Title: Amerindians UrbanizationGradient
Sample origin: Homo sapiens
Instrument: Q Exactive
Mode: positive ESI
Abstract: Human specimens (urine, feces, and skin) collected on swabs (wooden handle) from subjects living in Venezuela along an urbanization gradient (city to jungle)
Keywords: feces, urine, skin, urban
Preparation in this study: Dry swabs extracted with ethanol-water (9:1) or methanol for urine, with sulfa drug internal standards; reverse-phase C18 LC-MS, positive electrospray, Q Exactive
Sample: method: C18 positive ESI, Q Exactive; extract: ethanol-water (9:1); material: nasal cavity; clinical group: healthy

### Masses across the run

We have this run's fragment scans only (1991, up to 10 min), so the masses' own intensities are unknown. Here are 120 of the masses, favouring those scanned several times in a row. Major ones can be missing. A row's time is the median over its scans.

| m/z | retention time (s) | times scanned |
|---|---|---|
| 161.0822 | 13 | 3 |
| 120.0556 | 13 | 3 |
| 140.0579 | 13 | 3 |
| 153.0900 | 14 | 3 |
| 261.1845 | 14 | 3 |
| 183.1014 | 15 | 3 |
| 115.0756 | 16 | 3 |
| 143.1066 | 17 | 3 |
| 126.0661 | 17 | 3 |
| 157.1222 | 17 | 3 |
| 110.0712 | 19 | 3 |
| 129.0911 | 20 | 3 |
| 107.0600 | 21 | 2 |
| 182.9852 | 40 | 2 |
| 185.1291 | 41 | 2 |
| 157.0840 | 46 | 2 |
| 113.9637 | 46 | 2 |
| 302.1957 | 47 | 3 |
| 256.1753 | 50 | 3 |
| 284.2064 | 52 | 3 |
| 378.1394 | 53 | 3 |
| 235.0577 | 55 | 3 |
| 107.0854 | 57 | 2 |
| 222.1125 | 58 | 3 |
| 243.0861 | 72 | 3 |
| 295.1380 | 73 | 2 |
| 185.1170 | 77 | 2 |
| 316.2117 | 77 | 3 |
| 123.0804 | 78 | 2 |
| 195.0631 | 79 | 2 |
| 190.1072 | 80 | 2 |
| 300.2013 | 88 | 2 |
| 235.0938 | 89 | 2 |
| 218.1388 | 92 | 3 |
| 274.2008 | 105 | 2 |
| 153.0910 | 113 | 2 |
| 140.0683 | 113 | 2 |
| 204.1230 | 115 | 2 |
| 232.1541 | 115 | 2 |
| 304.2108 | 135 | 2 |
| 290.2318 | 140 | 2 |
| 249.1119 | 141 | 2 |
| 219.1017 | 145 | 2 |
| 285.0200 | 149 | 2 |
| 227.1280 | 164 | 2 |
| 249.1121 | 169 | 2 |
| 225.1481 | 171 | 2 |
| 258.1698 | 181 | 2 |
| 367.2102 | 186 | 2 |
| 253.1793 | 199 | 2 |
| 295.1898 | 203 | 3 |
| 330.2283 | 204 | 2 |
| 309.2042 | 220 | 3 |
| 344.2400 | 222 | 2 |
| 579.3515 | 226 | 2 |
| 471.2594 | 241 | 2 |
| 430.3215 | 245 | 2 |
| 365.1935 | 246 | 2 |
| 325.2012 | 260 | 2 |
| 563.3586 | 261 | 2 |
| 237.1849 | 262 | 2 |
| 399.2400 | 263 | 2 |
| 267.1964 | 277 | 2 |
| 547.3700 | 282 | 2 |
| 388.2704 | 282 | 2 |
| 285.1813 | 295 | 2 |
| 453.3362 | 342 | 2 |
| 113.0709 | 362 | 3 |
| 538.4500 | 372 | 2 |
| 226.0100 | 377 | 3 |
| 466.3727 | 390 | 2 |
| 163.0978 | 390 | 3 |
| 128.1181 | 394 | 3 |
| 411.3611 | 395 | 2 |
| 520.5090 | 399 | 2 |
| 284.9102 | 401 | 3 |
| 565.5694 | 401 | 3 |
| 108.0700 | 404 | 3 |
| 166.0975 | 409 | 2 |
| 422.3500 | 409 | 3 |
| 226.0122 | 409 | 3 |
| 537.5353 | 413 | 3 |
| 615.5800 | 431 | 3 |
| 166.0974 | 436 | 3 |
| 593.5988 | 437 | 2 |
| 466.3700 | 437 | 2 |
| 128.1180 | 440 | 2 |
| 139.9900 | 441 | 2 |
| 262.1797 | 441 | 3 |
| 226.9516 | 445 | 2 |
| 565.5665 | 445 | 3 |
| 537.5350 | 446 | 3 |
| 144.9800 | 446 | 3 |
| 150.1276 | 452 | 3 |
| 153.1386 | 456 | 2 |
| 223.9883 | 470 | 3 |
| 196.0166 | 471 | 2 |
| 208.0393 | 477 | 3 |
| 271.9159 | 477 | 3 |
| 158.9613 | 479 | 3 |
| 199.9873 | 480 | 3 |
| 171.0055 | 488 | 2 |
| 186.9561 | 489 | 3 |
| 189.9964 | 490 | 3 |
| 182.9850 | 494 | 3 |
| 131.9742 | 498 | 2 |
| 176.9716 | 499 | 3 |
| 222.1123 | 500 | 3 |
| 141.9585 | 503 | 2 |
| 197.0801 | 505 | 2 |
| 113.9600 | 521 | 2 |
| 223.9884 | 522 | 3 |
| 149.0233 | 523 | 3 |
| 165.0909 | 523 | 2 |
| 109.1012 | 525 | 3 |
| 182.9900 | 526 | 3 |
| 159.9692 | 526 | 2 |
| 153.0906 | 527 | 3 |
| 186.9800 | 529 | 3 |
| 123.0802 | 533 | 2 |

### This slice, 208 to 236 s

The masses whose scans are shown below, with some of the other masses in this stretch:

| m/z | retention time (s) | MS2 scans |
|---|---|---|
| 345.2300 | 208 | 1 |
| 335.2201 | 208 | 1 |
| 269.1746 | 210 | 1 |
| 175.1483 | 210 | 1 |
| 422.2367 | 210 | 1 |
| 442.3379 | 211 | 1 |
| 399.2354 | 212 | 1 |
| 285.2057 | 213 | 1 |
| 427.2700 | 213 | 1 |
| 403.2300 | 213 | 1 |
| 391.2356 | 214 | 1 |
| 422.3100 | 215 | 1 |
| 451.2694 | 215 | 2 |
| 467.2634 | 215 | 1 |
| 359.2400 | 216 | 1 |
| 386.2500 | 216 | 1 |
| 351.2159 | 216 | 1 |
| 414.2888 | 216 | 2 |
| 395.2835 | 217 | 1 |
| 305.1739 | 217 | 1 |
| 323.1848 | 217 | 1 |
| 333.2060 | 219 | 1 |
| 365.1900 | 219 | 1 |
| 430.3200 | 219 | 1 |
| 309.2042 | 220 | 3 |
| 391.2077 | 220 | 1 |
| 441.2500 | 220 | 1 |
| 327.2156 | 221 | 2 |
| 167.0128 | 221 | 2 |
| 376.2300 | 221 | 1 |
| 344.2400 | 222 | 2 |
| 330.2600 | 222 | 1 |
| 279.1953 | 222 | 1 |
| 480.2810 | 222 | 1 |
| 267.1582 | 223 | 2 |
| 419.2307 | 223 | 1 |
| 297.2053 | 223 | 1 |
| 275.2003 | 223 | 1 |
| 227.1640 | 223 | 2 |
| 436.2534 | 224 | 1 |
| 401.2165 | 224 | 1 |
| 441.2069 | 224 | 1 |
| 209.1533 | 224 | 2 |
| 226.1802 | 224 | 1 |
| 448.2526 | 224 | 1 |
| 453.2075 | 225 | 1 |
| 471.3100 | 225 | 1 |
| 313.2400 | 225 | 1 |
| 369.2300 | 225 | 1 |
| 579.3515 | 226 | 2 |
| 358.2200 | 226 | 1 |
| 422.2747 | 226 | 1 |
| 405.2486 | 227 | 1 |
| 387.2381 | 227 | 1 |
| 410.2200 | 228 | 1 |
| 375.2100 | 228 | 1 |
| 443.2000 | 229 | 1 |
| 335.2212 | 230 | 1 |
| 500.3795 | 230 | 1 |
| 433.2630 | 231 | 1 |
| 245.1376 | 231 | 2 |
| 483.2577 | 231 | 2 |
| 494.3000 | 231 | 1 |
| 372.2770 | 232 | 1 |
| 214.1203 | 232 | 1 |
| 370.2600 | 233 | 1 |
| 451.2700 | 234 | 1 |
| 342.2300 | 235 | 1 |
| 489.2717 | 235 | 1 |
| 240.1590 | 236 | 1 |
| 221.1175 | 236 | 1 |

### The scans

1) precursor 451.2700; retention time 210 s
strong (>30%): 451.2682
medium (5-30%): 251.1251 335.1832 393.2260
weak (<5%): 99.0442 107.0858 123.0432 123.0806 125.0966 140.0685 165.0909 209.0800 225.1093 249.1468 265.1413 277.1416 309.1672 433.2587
Ion formula probably C25H39O7+. This scan alone may not settle the call.

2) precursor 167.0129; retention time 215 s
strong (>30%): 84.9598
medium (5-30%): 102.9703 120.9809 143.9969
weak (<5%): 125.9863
Reads as inorganic or metal-containing ion.

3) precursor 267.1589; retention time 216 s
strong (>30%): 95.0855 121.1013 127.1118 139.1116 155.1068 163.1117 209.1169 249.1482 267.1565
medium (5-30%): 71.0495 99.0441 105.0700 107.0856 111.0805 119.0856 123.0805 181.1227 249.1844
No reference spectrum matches. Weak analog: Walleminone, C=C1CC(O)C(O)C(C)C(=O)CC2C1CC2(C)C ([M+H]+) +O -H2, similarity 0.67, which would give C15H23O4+. Tentative formulas, best first: C15H23O4+ 0.89. Under C15H23O4+: assigned product ions: 249.1482 C15H21O3+, 209.1169 C12H17O3+, 155.1068 C9H15O2+, 139.1116 C9H15O+, 127.1118 C8H15O+, 95.0855 C7H11+. Losses from the precursor: H2O to 249.1482.

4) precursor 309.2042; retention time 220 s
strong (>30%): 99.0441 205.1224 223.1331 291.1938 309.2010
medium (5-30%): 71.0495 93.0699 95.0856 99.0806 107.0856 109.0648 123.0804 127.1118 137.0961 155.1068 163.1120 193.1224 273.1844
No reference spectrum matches. No confident formula. Losses from the precursor: H2O to 291.1938, 2 H2O to 273.1844. Small ions: 107.0856 C8H11+, 99.0806 C6H11O+, 95.0856 C7H11+, 93.0699 C7H9+, 71.0495 C4H7O+.

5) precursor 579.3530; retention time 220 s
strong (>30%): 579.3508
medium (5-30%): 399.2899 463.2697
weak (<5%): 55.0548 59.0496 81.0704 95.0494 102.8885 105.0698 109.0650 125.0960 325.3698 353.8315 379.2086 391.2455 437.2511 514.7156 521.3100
Assigned product ions: 521.3100 C29H45O8+, 463.2697 C26H39O7+, 399.2899 C26H39O3+. Ion formula probably C32H51O9+.

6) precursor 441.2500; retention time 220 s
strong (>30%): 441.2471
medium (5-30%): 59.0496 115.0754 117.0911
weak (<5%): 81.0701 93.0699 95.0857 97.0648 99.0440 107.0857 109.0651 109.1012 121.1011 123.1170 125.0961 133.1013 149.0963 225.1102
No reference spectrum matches. Tentative formulas, best first: C24H33N4O4+ 0.23; C23H37O8+ 0.12. Small ions: 123.1170 C9H15+, 109.1012 C8H13+, 107.0857 C8H11+, 95.0857 C7H11+, 59.0496 C3H7O+.

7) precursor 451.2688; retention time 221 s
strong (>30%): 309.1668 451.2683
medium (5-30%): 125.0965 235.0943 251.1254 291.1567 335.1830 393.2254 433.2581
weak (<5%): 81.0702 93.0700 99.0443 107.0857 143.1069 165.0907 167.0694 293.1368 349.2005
Ion formula probably C25H39O7+. This scan alone may not settle the call.

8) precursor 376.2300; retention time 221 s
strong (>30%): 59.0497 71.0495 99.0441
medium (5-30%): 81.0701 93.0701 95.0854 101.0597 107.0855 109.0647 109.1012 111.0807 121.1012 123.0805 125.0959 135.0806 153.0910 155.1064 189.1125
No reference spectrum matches. Tentative formulas, best first: C22H34NO2S+ 0.34. Small ions: 109.1012 C8H13+, 107.0855 C8H11+, 95.0854 C7H11+, 71.0495 C4H7O+, 59.0497 C3H7O+.

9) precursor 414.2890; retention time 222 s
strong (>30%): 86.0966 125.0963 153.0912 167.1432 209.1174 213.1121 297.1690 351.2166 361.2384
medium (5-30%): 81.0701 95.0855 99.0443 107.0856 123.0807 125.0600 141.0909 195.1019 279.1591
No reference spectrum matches. No confident formula. Small ions: 123.0807 C8H11O+, 107.0856 C8H11+, 99.0443 C5H7O2+, 95.0855 C7H11+, 86.0966 C5H12N+. Commonly read as 86.0966 (leucine or isoleucine immonium), though other structures fit.

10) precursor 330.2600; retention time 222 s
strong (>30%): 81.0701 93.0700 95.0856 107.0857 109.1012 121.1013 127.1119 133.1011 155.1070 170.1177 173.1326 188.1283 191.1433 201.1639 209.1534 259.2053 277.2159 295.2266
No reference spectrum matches. No confident formula. Small ions: 109.1012 C8H13+, 107.0857 C8H11+, 95.0856 C7H11+, 93.0700 C7H9+, 81.0701 C6H9+.

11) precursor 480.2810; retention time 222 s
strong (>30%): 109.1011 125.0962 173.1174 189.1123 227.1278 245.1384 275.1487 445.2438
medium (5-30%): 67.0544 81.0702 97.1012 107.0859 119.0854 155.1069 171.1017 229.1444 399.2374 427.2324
Fragment formulas: 445.2438 C22H37O9+, 275.1487 C13H23O6+, 245.1384 C12H21O5+, 227.1278 C12H19O4+, 189.1123 C9H17O4+, 173.1174 C9H17O3+. Ion formula probably C22H42NO10+.

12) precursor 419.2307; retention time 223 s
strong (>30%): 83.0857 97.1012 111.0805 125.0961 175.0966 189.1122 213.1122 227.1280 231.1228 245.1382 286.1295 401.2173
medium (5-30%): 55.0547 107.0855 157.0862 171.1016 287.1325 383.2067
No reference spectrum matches. Tentative formulas, best first: C21H31N4O5+ 0.11. Small ions: 157.0862 C8H13O3+, 107.0855 C8H11+, 97.1012 C7H13+, 83.0857 C6H11+, 55.0547 C4H7+.

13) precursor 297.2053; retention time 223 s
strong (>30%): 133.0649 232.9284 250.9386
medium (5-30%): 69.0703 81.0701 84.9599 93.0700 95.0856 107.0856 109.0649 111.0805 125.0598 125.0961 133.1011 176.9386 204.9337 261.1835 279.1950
The ion is C17H29O4+. This scan alone may not settle the call.

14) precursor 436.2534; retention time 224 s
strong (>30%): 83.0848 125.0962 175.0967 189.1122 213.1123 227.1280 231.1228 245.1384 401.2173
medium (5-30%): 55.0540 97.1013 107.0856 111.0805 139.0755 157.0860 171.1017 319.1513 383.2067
Fragments: 401.2173 C20H33O8+, 245.1384 C12H21O5+, 231.1228 C11H19O5+, 227.1280 C12H19O4+, 213.1123 C11H17O4+, 189.1122 C9H17O4+. Ion formula probably C20H38NO9+.

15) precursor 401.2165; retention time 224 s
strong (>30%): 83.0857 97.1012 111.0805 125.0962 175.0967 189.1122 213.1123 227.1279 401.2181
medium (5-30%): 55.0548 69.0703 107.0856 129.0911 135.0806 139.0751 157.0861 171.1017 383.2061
Ion formula probably C20H33O8+.

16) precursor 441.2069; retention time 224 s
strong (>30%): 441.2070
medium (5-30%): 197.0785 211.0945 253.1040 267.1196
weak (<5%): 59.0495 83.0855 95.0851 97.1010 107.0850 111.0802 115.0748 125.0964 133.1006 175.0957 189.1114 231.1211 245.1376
Fragment formulas: 211.0945 C9H16NaO4+, 197.0785 C8H14NaO4+. Ion formula probably C20H34NaO9+.

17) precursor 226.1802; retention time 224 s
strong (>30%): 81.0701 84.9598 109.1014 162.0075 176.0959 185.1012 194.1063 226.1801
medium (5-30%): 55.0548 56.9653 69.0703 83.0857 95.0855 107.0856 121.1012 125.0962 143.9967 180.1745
Likely formula C13H23NO2 ([M+H]+, ion C13H24NO2+). This scan alone may not settle the call.

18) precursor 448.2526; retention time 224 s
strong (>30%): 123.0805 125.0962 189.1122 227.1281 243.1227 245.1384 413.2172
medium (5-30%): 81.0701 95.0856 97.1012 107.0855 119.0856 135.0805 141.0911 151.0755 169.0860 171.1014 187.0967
Assigned product ions: 413.2172 C21H33O8+, 227.1281 C12H19O4+. Ion formula probably C21H38NO9+.

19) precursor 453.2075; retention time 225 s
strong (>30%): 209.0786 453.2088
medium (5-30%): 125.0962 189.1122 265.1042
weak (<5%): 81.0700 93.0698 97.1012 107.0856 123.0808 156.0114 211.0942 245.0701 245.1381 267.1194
Fragment formulas: 267.1194 C12H20NaO5+, 265.1042 C12H18NaO5+, 245.1381 C12H21O5+, 209.0786 C9H14NaO4+, 189.1122 C9H17O4+, 123.0808 C8H11O+. Likely formula C21H34O9 ([M+Na]+, ion C21H34NaO9+).

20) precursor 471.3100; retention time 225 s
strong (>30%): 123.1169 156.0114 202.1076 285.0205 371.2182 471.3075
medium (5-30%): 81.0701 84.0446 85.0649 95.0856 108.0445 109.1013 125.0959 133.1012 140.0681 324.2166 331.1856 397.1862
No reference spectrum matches. No confident formula. Small ions: 123.1169 C9H15+, 109.1013 C8H13+, 85.0649 C5H9O+, 84.0446 C4H6NO+, 81.0701 C6H9+. Commonly read as 84.0446 (glutamate or glutamine fragment), though other structures fit.

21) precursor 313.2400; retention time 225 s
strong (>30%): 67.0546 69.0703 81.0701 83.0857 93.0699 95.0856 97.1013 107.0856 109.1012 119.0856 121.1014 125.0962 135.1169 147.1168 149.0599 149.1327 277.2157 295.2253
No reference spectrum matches. No confident formula. Small ions: 109.1012 C8H13+, 107.0856 C8H11+, 95.0856 C7H11+, 81.0701 C6H9+, 67.0546 C5H7+.

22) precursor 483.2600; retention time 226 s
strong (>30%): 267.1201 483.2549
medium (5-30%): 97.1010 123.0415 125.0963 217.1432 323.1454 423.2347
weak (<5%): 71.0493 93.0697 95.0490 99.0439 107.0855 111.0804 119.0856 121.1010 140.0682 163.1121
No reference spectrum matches. No confident formula. Small ions: 163.1121 C11H15O+, 119.0856 C9H11+, 107.0855 C8H11+, 97.1010 C7H13+, 93.0697 C7H9+.

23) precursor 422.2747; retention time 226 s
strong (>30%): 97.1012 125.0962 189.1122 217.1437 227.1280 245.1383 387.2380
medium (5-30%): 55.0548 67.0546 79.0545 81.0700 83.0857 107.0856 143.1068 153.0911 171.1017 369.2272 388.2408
Fragments: 245.1383 C12H21O5+, 217.1437 C11H21O4+. Ion formula probably C20H40NO8+.

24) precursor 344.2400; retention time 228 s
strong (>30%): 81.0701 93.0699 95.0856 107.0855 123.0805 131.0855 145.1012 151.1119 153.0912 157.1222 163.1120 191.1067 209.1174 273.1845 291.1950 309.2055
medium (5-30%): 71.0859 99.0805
Ion formula probably C16H35NNaO5+. This ion alone may not settle the call.

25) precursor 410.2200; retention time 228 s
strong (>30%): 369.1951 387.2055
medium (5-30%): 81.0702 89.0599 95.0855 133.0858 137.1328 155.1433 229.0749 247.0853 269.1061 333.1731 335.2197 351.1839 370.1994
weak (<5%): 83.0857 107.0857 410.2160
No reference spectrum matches. No confident formula. Small ions: 155.1433 C10H19O+, 137.1328 C10H17+, 95.0855 C7H11+, 89.0599 C4H9O2+, 81.0702 C6H9+.

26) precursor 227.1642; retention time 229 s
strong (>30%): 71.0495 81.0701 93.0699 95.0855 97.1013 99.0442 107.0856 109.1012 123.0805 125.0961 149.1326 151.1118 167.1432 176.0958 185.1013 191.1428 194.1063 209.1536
Likely formula C13H22O3 ([M+H]+, ion C13H23O3+).

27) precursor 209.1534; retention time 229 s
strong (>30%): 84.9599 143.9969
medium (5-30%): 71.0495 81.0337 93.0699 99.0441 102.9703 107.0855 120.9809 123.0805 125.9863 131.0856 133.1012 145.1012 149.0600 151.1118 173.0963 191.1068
Peaks explained: 151.1118 C10H15O+, 123.0805 C8H11O+, 99.0441 C5H7O2+. Likely formula C13H20O2 ([M+H]+, ion C13H21O2+). Much of the strong signal is not assigned to this ion.

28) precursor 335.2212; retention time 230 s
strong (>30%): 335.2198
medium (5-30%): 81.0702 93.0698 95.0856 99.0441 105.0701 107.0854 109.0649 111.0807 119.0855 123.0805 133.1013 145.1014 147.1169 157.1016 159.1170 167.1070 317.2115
The ion is C20H31O4+. This scan alone may not settle the call.

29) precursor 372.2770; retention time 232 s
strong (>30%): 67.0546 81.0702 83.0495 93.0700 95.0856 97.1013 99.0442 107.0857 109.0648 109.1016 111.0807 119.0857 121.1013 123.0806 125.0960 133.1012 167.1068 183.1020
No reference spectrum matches. No confident formula. Small ions: 109.1016 C8H13+, 107.0857 C8H11+, 95.0856 C7H11+, 93.0700 C7H9+, 81.0702 C6H9+.

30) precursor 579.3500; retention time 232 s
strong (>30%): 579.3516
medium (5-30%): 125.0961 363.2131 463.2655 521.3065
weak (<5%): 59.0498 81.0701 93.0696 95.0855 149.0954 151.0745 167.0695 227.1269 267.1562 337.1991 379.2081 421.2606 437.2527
Ion formula probably C32H51O9+. This scan alone may not settle the call.

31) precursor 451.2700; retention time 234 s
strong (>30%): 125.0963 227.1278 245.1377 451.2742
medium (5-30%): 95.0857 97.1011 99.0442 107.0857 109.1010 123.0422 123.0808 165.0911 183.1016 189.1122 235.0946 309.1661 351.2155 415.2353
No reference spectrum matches. No confident formula. Small ions: 123.0808 C8H11O+, 107.0857 C8H11+, 99.0442 C5H7O2+, 97.1011 C7H13+, 95.0857 C7H11+.

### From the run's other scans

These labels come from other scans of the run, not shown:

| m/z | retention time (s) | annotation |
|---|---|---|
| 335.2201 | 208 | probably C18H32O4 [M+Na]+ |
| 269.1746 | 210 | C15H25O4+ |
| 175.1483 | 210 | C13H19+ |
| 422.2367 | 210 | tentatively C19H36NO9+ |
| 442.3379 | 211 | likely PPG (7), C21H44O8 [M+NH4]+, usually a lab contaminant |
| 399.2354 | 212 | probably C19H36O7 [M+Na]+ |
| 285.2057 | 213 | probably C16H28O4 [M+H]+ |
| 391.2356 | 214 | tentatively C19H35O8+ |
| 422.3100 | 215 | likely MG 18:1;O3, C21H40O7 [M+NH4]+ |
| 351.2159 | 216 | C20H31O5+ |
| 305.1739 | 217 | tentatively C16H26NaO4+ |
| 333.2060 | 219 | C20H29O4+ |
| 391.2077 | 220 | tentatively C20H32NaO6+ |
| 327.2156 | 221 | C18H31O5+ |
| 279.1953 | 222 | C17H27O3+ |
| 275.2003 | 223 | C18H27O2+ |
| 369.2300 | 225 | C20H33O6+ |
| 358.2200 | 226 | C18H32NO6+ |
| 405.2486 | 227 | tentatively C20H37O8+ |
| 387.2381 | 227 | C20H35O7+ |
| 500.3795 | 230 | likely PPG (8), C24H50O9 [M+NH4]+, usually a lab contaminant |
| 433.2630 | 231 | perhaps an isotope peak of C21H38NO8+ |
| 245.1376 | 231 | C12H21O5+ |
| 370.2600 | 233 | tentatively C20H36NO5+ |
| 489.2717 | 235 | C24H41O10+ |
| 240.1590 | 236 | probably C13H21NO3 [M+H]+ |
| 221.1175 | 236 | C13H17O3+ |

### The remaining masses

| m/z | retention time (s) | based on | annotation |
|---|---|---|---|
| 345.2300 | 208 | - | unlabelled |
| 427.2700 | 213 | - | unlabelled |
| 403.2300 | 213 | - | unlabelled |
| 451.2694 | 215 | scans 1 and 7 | tentatively C25H39O7+ |
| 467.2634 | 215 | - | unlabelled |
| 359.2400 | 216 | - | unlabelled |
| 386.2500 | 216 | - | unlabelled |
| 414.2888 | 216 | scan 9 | unlabelled |
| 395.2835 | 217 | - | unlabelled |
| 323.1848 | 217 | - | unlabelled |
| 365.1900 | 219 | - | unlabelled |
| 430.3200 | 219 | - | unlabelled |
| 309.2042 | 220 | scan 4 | unlabelled |
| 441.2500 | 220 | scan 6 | unlabelled |
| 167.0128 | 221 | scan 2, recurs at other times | probably an inorganic or metal-containing ion (perhaps background, or a peak's tail) |
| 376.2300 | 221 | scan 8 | unlabelled |
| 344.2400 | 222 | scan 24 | tentatively C16H35NNaO5+ |
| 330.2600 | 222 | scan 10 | unlabelled |
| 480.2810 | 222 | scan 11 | tentatively C22H42NO10+ |
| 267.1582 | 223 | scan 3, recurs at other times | unlabelled (perhaps background, or a peak's tail) |
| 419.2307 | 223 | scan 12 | unlabelled |
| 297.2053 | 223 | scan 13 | probably C17H29O4+ |
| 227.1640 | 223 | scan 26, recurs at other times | probably C13H22O3 [M+H]+ (perhaps background, or a peak's tail) |
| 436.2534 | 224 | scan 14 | tentatively C20H38NO9+ |
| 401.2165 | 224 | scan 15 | tentatively C20H33O8+ |
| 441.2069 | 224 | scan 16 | tentatively C20H34NaO9+ |
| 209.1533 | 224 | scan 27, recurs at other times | probably C13H20O2 [M+H]+ (the spectrum may be mixed) (perhaps background, or a peak's tail) |
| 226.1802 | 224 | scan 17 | probably C13H23NO2 [M+H]+ |
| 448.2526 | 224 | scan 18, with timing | probably [M+NH4]+ of the molecule that gives 453.2075 (C21H34O9) |
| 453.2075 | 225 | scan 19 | probably C21H34O9 [M+Na]+ |
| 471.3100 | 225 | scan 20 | unlabelled |
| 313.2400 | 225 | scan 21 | unlabelled |
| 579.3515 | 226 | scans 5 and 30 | tentatively C32H51O9+ |
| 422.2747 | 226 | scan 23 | tentatively C20H40NO8+ |
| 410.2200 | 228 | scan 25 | unlabelled |
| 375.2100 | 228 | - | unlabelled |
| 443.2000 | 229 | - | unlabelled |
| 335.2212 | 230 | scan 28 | probably C20H31O4+ |
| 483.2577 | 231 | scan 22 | unlabelled |
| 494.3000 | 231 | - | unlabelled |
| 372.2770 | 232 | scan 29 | unlabelled |
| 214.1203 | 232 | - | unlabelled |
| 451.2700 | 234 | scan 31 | unlabelled |
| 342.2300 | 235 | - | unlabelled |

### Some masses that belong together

- At 225 s, 2 masses probably come from one molecule, C21H34O9: 453.2075 [M+Na]+ and 448.2526 [M+NH4]+.